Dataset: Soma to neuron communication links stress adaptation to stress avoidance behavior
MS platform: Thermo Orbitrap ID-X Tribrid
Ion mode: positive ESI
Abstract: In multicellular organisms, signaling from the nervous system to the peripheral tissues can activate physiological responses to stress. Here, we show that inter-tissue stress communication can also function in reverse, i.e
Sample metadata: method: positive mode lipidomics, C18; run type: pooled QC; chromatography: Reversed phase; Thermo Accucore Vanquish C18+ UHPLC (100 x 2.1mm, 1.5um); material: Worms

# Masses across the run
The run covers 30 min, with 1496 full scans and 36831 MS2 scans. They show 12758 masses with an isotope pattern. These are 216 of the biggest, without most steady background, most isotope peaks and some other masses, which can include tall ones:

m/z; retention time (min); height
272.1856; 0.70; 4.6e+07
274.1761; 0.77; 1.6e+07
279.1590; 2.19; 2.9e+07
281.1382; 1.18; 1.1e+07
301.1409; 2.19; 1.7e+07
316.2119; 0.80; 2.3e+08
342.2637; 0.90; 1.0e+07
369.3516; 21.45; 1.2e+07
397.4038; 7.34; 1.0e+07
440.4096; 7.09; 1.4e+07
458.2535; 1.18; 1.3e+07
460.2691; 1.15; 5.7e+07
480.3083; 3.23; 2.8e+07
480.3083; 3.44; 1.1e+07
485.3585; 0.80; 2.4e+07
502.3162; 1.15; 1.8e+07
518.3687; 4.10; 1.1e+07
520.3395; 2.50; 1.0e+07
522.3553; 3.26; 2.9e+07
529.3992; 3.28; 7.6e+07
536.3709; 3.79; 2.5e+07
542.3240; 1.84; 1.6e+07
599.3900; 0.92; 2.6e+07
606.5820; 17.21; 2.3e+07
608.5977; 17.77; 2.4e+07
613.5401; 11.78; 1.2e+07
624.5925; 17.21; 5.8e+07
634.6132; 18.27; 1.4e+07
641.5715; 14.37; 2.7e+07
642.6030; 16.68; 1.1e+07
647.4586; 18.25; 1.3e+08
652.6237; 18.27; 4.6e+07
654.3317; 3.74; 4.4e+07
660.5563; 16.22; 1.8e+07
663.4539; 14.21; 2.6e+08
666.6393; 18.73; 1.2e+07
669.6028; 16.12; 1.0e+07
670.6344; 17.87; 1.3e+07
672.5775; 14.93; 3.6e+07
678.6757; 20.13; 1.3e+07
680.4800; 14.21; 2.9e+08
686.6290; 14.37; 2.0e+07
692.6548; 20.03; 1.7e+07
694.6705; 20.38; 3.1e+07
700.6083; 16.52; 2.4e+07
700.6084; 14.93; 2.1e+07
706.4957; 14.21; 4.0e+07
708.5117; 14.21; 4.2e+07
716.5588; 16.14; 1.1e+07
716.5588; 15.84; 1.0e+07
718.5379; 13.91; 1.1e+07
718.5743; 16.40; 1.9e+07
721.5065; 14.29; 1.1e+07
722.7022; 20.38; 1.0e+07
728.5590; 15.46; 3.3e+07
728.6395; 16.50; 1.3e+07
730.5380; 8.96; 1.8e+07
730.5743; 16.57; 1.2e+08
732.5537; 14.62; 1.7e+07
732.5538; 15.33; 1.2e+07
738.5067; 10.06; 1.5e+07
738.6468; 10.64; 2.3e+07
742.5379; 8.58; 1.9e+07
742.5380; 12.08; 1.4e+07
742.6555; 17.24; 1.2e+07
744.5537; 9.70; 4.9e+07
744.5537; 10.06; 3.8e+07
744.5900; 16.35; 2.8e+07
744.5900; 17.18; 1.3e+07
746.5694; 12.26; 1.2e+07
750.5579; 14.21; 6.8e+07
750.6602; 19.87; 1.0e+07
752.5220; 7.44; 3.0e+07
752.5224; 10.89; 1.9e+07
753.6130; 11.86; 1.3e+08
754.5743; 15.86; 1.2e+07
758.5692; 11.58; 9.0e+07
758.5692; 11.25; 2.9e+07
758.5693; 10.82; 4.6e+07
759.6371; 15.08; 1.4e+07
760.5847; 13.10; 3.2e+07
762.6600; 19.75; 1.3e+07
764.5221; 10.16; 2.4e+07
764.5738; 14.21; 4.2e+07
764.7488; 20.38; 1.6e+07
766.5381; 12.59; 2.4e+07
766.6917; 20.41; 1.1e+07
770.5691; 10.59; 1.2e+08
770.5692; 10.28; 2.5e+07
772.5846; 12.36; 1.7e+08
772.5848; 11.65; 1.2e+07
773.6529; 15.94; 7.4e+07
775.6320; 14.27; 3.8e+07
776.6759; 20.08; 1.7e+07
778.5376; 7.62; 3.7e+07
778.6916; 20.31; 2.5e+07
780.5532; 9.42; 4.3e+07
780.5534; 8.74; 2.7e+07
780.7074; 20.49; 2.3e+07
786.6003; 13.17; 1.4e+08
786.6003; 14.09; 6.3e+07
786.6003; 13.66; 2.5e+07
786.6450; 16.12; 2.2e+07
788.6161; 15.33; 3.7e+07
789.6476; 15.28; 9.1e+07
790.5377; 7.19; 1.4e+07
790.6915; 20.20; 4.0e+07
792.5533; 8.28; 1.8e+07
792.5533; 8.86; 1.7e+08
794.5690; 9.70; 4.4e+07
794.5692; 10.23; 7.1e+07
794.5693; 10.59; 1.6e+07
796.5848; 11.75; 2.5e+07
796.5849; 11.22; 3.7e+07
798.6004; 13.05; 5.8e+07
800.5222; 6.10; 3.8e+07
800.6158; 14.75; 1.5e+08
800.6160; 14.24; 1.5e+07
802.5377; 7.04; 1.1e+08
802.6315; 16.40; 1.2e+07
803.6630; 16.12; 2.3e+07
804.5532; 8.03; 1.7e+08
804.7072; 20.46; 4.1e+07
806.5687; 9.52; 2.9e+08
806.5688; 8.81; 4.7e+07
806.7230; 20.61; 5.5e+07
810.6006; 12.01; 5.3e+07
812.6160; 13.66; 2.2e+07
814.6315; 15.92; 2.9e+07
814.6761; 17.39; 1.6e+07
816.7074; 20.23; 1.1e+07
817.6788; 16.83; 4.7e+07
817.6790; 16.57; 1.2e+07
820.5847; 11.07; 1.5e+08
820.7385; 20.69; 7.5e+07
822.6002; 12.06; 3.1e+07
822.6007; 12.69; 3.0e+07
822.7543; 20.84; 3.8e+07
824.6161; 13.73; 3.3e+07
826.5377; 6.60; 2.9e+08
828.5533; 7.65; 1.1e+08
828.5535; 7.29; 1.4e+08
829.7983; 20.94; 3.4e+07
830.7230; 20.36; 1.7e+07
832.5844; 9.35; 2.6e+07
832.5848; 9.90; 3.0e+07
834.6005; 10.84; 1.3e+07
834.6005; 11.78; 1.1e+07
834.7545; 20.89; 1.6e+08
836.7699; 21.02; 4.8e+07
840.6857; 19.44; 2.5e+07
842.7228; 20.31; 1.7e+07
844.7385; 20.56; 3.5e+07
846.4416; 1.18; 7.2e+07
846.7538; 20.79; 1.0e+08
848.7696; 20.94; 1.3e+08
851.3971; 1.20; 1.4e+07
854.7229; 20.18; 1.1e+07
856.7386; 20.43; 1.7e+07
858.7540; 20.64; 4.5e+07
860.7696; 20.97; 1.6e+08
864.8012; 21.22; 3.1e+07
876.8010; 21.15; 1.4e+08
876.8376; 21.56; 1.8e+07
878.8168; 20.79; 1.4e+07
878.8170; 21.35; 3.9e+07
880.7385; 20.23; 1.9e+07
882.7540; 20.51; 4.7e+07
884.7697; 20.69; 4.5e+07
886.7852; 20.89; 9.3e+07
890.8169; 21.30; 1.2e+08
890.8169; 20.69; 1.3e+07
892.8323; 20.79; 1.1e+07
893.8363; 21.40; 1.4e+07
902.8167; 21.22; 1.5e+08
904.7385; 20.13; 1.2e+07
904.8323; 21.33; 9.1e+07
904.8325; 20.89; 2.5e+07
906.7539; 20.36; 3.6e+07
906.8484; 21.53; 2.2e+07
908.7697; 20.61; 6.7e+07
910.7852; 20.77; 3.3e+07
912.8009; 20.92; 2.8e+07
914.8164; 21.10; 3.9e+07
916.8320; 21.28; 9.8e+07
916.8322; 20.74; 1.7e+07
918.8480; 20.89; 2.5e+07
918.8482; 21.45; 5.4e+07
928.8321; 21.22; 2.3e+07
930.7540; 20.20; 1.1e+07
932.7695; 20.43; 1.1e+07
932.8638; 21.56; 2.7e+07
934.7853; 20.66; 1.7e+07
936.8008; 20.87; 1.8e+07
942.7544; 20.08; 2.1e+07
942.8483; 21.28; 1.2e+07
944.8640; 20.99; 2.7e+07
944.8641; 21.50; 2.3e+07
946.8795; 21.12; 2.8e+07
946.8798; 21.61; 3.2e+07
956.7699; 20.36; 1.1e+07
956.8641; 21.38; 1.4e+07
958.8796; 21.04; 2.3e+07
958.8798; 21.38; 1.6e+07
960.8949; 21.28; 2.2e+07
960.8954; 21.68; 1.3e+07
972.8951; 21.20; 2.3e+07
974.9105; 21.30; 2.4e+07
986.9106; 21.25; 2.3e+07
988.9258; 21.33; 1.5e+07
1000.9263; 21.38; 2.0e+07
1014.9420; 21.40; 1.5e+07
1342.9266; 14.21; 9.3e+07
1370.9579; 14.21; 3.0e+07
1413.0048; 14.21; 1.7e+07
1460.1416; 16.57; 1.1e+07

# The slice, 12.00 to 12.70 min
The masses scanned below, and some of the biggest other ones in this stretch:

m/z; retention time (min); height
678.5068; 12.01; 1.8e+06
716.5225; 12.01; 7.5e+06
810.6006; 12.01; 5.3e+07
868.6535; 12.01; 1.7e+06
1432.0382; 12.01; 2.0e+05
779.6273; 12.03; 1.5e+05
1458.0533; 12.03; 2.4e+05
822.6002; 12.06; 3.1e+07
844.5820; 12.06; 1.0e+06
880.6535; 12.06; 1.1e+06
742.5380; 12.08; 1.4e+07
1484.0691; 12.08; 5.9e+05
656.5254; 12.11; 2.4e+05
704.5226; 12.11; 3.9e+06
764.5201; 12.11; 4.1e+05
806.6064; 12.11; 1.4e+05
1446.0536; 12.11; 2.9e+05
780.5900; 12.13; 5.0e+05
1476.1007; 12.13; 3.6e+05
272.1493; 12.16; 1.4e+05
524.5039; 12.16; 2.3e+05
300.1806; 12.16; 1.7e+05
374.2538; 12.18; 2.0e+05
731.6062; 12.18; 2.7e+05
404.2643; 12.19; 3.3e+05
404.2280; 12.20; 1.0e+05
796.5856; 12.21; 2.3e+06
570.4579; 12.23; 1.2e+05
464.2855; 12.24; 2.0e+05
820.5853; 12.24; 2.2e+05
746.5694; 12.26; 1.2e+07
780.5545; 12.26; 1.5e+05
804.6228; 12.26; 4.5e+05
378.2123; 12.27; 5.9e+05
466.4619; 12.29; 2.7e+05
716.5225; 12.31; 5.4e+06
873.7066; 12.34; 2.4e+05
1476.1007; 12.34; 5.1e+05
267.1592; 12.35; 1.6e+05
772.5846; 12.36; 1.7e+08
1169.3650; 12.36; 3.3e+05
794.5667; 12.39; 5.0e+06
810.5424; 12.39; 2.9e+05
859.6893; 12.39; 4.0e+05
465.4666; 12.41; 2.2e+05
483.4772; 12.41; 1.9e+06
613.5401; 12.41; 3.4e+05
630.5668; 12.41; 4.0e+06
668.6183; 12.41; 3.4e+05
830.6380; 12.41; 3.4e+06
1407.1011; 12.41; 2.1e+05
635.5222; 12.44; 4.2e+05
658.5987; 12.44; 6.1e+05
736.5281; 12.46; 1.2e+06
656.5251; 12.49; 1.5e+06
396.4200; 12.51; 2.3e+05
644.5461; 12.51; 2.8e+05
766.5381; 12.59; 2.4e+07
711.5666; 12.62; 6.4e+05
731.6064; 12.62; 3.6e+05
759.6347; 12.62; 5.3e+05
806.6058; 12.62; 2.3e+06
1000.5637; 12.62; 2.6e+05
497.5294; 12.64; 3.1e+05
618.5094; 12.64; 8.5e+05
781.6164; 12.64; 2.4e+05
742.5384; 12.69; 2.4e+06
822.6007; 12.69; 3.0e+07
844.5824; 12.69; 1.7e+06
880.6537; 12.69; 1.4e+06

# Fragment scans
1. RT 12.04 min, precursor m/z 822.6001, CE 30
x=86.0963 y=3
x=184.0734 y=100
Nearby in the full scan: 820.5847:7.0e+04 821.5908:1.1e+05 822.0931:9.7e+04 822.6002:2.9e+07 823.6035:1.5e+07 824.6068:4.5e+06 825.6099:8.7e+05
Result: Tentative composition C47H85NO8P+.
Peak formulas, by exact mass: 184.0734: C5H15NO4P+

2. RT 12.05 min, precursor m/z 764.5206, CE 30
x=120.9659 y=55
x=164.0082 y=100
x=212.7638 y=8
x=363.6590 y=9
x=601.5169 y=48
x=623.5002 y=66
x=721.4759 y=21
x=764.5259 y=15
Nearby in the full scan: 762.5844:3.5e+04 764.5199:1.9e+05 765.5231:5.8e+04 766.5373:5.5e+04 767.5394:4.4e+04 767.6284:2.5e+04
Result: Likely formula C41H76NO8P ([M+Na]+, ion C41H76NNaO8P+). Confidence 0.98.
Peak formulas, by exact mass: 164.0082: C2H8NNaO4P+; 721.4759: C39H71NaO8P+; 764.5259: C41H76NNaO8P+ (precursor)

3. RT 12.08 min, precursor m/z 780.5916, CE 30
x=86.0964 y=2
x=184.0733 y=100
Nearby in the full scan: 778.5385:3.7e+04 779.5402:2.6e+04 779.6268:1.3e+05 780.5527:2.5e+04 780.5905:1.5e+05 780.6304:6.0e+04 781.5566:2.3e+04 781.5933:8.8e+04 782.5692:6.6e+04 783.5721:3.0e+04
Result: Composition C45H83NO7P+; not identified further. Confidence 0.99.
Peak formulas, by exact mass: 184.0733: C5H15NO4P+

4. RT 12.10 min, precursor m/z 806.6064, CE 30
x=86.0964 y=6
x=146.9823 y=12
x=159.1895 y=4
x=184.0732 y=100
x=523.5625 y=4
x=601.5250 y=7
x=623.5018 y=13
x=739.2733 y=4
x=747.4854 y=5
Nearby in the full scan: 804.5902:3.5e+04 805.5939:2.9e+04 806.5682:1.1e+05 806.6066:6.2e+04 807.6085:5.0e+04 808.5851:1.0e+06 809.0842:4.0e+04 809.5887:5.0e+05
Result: Likely formula C47H84NO7P ([M+H]+, ion C47H85NO7P+). Confidence 0.93.
Peak formulas, by exact mass: 86.0964: C5H12N+; 184.0732: C5H15NO4P+

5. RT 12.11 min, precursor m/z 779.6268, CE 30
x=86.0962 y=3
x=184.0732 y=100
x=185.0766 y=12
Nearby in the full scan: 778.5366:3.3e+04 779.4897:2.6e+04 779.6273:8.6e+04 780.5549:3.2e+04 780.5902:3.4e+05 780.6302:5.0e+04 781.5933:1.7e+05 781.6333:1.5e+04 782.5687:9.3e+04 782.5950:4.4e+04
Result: Likely formula C42H84NO8P ([M+NH4]+, ion C42H88N2O8P+). Confidence 0.90.
Peak formulas, by exact mass: 184.0732: C5H15NO4P+

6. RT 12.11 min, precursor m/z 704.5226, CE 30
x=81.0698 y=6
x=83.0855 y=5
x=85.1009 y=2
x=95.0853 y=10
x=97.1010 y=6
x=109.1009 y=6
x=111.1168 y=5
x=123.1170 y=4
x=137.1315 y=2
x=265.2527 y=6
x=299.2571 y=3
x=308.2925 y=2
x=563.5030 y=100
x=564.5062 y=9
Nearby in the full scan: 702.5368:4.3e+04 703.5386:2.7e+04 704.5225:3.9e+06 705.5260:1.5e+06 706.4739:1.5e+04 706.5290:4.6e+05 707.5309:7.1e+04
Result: Fragments are those of a phosphatidylethanolamine. Mass fits PE 33:1, C38H74NO8P, as [M+H]+.
Peak formulas, by exact mass: 81.0698: C6H9+; 83.0855: C6H11+; 95.0853: C7H11+; 97.1010: C7H13+; 109.1009: C8H13+; 111.1168: C8H15+; 265.2527: C18H33O+; 563.5030: C36H67O4+

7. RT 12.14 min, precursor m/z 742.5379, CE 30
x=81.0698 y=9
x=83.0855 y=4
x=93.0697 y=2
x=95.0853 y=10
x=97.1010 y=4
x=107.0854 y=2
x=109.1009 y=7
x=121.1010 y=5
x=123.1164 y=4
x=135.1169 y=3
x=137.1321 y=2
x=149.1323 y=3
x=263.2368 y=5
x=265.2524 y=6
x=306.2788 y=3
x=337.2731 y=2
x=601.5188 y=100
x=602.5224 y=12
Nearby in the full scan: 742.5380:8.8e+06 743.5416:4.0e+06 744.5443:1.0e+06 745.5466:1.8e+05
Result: Fragments are those of a phosphatidylethanolamine. Mass fits PE 36:3, C41H76NO8P, as [M+H]+.
Peak formulas, by exact mass: 81.0698: C6H9+; 95.0853: C7H11+; 109.1009: C8H13+; 121.1010: C9H13+; 123.1164: C9H15+; 263.2368: C18H31O+; 265.2524: C18H33O+; 601.5188: C39H69O4+

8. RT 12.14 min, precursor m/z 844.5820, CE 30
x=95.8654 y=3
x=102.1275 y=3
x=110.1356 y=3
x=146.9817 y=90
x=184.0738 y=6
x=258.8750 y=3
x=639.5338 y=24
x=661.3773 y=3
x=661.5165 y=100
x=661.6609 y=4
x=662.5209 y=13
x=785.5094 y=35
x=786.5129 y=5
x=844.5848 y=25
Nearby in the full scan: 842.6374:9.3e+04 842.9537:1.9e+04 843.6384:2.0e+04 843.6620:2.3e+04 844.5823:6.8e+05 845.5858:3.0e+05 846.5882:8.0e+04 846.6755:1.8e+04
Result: Likely formula C47H84NO8P ([M+Na]+, ion C47H84NNaO8P+). Confidence 0.98.
Peak formulas, by exact mass: 146.9817: C2H5NaO4P+; 639.5338: C42H71O4+; 785.5094: C44H75NaO8P+; 844.5848: C47H84NNaO8P+ (precursor)

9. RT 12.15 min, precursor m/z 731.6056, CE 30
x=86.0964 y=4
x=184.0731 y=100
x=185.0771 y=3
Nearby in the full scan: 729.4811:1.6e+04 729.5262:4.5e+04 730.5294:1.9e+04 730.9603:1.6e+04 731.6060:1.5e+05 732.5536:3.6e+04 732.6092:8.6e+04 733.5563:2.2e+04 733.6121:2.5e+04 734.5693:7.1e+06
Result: Composition C41H84N2O6P+; not identified further. Confidence 1.00. Class: Sphingolipids.
Peak formulas, by exact mass: 184.0731: C5H15NO4P+

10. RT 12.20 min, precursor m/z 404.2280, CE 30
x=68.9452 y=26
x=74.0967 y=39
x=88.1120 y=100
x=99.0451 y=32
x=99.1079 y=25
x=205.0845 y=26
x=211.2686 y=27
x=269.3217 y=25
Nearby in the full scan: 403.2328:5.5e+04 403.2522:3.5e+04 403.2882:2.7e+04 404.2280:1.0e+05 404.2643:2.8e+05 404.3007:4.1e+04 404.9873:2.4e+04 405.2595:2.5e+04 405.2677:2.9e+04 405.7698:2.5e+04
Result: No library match. No confident formula. By mass alone: 88.1120 C5H14N+, 74.0967 C4H12N+. The spectrum may be mixed.

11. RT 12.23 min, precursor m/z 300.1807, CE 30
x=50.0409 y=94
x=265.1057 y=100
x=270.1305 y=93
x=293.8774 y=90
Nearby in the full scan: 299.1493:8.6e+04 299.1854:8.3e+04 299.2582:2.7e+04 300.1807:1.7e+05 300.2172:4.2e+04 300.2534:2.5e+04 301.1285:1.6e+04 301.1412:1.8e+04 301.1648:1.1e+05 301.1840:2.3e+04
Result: Tentative composition C15H26NO5+. This ion alone may not settle the call. Much of the strong signal is not assigned to this ion.

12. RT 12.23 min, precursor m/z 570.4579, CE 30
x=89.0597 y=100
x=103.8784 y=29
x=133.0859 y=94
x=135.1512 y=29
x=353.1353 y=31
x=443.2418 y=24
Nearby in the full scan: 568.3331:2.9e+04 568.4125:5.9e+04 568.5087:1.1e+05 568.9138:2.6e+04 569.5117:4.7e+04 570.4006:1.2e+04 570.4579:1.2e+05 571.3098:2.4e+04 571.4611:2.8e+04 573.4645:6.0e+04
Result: Likely formula C29H60O9 ([M+NH4]+, ion C29H64NO9+). Confidence 0.86. Class: Organooxygen compounds. This scan alone may not settle the call.
Peak formulas, by exact mass: 89.0597: C4H9O2+; 133.0859: C6H13O3+
Chance of each structure for C29H60O9 [M+NH4]+: CCCCCCCCCCCCCOCCOCCOCCOCCOCCOCCOCCOCCO (0.29); CC(C)CCCCCCCCCCOCCOCCOCCOCCOCCOCCOCCOCCO (0.04); CCCCCCCCCCCCOCC(C)OCCOCCOCCOCCOCCOCCOCCO (0.03); other (0.64)

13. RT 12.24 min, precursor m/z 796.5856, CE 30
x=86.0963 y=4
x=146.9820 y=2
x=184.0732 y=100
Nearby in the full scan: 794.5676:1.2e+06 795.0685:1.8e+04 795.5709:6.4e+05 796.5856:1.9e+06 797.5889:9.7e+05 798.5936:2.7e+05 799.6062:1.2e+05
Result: Likely formula C45H82NO8P ([M+H]+, ion C45H83NO8P+). Confidence 0.98. Class: Glycerophospholipids.
Peak formulas, by exact mass: 184.0732: C5H15NO4P+

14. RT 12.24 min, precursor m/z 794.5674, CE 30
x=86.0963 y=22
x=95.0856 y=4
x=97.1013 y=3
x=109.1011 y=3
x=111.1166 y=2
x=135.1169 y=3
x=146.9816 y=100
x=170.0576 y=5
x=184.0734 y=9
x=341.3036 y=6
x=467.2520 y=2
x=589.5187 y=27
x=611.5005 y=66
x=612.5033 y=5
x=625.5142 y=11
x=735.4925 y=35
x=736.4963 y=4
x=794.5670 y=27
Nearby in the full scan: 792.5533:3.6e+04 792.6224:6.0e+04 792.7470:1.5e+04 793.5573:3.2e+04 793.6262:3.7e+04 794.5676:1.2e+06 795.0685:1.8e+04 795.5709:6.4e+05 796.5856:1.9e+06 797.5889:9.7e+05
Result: Tentative composition C43H82NNaO8P+. Confidence 0.67.
Peak formulas, by exact mass: 86.0963: C5H12N+; 95.0856: C7H11+; 146.9816: C2H5NaO4P+; 341.3036: C21H41O3+; 589.5187: C38H69O4+; 735.4925: C40H73NaO8P+; 794.5670: C43H82NNaO8P+ (precursor)

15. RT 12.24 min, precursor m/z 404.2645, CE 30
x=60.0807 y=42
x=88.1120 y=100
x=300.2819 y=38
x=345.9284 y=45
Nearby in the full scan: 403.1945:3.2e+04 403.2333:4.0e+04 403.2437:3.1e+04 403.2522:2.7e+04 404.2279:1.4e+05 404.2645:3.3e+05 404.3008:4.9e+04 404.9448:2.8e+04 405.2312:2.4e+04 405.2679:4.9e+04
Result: Tentative composition C20H38NO7+. This ion alone may not settle the call. Confidence 0.70.
Peak formulas, by exact mass: 60.0807: C3H10N+; 88.1120: C5H14N+

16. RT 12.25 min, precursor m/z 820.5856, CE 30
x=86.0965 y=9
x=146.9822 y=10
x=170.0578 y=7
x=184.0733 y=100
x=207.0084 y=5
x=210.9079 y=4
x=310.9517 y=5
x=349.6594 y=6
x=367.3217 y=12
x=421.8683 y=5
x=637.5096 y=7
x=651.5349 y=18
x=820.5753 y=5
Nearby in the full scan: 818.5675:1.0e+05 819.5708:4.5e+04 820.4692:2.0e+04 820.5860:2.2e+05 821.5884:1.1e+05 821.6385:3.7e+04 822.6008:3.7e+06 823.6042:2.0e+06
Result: Likely formula C47H82NO8P ([M+H]+, ion C47H83NO8P+). Confidence 0.95.
Peak formulas, by exact mass: 86.0965: C5H12N+; 170.0578: C4H13NO4P+; 184.0733: C5H15NO4P+; 367.3217: C26H41N+•; 651.5349: C43H71O4+; 820.5753: C47H83NO8P+ (precursor)

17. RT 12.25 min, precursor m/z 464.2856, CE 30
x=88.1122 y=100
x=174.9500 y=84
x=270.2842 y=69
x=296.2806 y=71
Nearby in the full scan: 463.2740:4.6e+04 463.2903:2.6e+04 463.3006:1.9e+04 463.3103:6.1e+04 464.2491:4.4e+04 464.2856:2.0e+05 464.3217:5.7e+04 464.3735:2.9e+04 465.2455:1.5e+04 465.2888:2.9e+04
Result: Tentative composition C22H42NO9+. This ion alone may not settle the call.

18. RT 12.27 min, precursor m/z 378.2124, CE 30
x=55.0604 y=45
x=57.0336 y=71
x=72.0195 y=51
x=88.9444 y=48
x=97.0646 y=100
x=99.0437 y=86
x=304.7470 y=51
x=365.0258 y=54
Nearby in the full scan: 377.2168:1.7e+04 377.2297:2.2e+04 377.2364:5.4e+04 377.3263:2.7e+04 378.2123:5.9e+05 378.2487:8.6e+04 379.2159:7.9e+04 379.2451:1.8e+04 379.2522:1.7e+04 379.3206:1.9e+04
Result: Tentative composition C17H32NO8+. This scan alone may not settle the call. Confidence 0.84.
Peak formulas, by exact mass: 57.0336: C3H5O+; 97.0646: C6H9O+; 99.0437: C5H7O2+

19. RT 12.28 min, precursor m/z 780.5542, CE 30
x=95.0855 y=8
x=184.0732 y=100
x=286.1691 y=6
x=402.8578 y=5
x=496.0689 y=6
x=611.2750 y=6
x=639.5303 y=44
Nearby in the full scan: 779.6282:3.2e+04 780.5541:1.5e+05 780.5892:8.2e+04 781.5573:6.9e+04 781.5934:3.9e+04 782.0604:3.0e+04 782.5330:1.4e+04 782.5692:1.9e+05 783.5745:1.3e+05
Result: Composition C44H79NO8P+; not identified further. Confidence 0.98.
Peak formulas, by exact mass: 95.0855: C7H11+; 184.0732: C5H15NO4P+

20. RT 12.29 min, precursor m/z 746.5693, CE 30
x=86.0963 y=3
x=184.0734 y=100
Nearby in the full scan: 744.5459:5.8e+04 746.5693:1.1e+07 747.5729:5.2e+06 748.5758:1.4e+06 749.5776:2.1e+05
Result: Likely formula C41H80NO8P ([M+H]+, ion C41H81NO8P+). Confidence 0.96.
Peak formulas, by exact mass: 184.0734: C5H15NO4P+

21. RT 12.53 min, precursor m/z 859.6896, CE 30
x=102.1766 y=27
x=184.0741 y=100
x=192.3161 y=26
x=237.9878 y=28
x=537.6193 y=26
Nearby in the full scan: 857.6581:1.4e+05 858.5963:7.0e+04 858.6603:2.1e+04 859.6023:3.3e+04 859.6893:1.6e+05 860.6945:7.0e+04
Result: Tentative composition C48H96N2O8P+.

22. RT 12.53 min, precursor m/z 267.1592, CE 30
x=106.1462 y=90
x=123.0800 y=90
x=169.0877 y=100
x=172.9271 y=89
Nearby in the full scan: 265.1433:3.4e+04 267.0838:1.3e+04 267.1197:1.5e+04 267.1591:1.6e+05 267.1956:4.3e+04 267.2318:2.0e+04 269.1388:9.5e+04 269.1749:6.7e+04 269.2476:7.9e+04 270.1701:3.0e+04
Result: Composition C15H23O4+; not identified further. This scan alone may not settle the call. Much of the strong signal is not assigned to this ion.

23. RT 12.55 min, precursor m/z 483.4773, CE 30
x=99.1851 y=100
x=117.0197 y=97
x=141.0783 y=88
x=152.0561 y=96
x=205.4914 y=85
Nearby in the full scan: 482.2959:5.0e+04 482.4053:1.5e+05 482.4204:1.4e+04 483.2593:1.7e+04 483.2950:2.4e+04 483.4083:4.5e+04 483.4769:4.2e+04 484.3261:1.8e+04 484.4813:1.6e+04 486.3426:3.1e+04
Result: Tentative composition C31H63O3+. This scan alone may not settle the call. Much of the strong signal is not assigned to this ion. The spectrum may be mixed.

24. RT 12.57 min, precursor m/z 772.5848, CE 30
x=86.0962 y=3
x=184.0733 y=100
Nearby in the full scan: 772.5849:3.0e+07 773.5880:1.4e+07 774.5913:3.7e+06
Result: Likely formula C43H82NO8P ([M+H]+, ion C43H83NO8P+). Confidence 0.99. Class: Glycerophospholipids.
Peak formulas, by exact mass: 184.0733: C5H15NO4P+

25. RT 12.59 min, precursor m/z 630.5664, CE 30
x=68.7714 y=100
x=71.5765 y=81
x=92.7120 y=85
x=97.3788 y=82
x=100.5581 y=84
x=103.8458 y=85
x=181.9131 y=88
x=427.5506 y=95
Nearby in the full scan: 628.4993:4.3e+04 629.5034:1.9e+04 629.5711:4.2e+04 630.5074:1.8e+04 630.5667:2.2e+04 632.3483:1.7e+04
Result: Composition C37H76NO6+; not identified further. This scan alone may not settle the call. Much of the strong signal is not assigned to this ion.

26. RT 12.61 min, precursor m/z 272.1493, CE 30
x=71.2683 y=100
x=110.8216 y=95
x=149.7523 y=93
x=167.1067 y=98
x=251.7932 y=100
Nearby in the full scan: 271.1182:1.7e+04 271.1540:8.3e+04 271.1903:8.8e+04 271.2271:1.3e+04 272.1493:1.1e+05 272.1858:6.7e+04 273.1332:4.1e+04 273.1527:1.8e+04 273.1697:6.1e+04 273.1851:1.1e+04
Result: Tentative composition C13H22NO5+. This scan alone may not settle the call. Much of the strong signal is not assigned to this ion.

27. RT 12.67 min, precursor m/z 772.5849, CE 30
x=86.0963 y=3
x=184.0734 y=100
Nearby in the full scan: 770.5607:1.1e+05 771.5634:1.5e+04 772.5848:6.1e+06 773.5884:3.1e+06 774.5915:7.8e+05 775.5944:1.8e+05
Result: Likely formula C43H82NO8P ([M+H]+, ion C43H83NO8P+). Confidence 0.99.
Peak formulas, by exact mass: 184.0734: C5H15NO4P+

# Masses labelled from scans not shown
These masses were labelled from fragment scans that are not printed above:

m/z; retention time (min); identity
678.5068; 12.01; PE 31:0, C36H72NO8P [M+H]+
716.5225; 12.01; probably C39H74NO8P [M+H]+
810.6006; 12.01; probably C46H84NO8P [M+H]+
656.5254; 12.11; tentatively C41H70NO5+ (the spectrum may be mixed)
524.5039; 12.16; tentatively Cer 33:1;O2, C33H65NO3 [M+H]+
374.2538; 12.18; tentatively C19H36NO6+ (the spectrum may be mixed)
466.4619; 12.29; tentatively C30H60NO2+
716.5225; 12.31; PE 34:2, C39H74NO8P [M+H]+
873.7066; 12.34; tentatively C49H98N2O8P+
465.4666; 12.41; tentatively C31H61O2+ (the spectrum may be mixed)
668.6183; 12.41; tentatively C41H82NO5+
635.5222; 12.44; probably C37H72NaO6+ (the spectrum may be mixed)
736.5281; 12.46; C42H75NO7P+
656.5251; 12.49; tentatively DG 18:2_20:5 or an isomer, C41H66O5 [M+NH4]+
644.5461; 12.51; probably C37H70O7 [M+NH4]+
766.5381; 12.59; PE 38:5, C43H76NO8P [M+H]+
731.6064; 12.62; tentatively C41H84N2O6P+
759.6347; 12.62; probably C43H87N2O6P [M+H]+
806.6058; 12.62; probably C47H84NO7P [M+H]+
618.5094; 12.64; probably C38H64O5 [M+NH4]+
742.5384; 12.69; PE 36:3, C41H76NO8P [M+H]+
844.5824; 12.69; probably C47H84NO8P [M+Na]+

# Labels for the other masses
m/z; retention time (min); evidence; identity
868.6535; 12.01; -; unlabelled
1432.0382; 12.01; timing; probably [2M+H]+ of the molecule that gives 716.5225 (C39H74NO8P)
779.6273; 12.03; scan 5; probably C42H84NO8P [M+NH4]+
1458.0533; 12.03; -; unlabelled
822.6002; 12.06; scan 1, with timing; probably [M+H]+ of the molecule that gives 844.5820 (C47H84NO8P)
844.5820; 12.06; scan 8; probably C47H84NO8P [M+Na]+
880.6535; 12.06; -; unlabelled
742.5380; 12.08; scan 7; PE 36:3, C41H76NO8P [M+H]+
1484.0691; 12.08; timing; probably [2M+H]+ of the molecule that gives 742.5380 (PE 36:3)
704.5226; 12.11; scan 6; PE 33:1, C38H74NO8P [M+H]+
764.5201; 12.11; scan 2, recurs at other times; probably C41H76NO8P [M+Na]+ (perhaps background, or a peak's tail)
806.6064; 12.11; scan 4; probably C47H84NO7P [M+H]+
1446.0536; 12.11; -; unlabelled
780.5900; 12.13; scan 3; C45H83NO7P+
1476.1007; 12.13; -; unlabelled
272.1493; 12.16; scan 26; tentatively C13H22NO5+ (the spectrum may be mixed)
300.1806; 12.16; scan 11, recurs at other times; tentatively C15H26NO5+ (the spectrum may be mixed) (perhaps background, or a peak's tail)
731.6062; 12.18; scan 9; C41H84N2O6P+
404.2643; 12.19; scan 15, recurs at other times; tentatively C20H38NO7+ (perhaps background, or a peak's tail)
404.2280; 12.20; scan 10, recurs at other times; unlabelled (perhaps background, or a peak's tail)
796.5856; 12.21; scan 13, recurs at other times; probably C45H82NO8P [M+H]+ (perhaps background, or a peak's tail)
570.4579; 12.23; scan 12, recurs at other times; probably C29H60O9 [M+NH4]+ (perhaps background, or a peak's tail)
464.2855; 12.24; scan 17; tentatively C22H42NO9+
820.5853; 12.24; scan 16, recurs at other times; probably C47H82NO8P [M+H]+ (perhaps background, or a peak's tail)
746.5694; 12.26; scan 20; probably C41H80NO8P [M+H]+
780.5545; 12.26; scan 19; C44H79NO8P+
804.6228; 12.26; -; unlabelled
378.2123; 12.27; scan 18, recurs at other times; tentatively C17H32NO8+ (perhaps background, or a peak's tail)
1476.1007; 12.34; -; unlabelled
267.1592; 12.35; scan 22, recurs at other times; probably C15H23O4+ (the spectrum may be mixed) (perhaps background, or a peak's tail)
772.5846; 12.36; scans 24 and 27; probably C43H82NO8P [M+H]+
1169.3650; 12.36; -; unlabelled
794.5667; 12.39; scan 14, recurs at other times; tentatively C43H82NNaO8P+ (perhaps background, or a peak's tail)
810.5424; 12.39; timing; probably [M+K]+ of the molecule that gives 772.5846 (C43H82NO8P)
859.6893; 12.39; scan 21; tentatively C48H96N2O8P+
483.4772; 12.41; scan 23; tentatively C31H63O3+ (the spectrum may be mixed)
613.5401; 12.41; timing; probably [M+H]+ of the molecule that gives 635.5222 (C37H72O6)
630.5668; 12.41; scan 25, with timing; probably [M+NH4]+ of the molecule that gives 635.5222 (C37H72O6)
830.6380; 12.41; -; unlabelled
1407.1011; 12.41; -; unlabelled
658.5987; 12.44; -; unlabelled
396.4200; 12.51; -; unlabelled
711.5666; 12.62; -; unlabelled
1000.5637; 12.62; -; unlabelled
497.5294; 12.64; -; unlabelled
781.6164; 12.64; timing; probably [M+Na]+ of the molecule that gives 759.6347 (C43H87N2O6P)
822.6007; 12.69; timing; probably [M+H]+ of the molecule that gives 844.5824 (C47H84NO8P)
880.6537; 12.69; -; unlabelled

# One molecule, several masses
- At 12.01 min, 2 masses probably come from one molecule, C39H74NO8P: 716.5225 [M+H]+ and 1432.0382 [2M+H]+.
- At 12.06 min, 2 masses probably come from one molecule, C47H84NO8P: 844.5820 [M+Na]+ and 822.6002 [M+H]+.
- At 12.08 min, 2 masses probably come from one molecule, PE 36:3 (C41H76NO8P): 742.5380 [M+H]+ and 1484.0691 [2M+H]+.
- At 12.36 min, 2 masses probably come from one molecule, C43H82NO8P: 772.5846 [M+H]+ and 810.5424 [M+K]+.
- At 12.44 min, 3 masses probably come from one molecule, C37H72O6: 635.5222 [M+Na]+, 613.5401 [M+H]+ and 630.5668 [M+NH4]+.
- At 12.62 min, 2 masses probably come from one molecule, C43H87N2O6P: 759.6347 [M+H]+ and 781.6164 [M+Na]+.
- At 12.69 min, 2 masses probably come from one molecule, C47H84NO8P: 844.5824 [M+Na]+ and 822.6007 [M+H]+.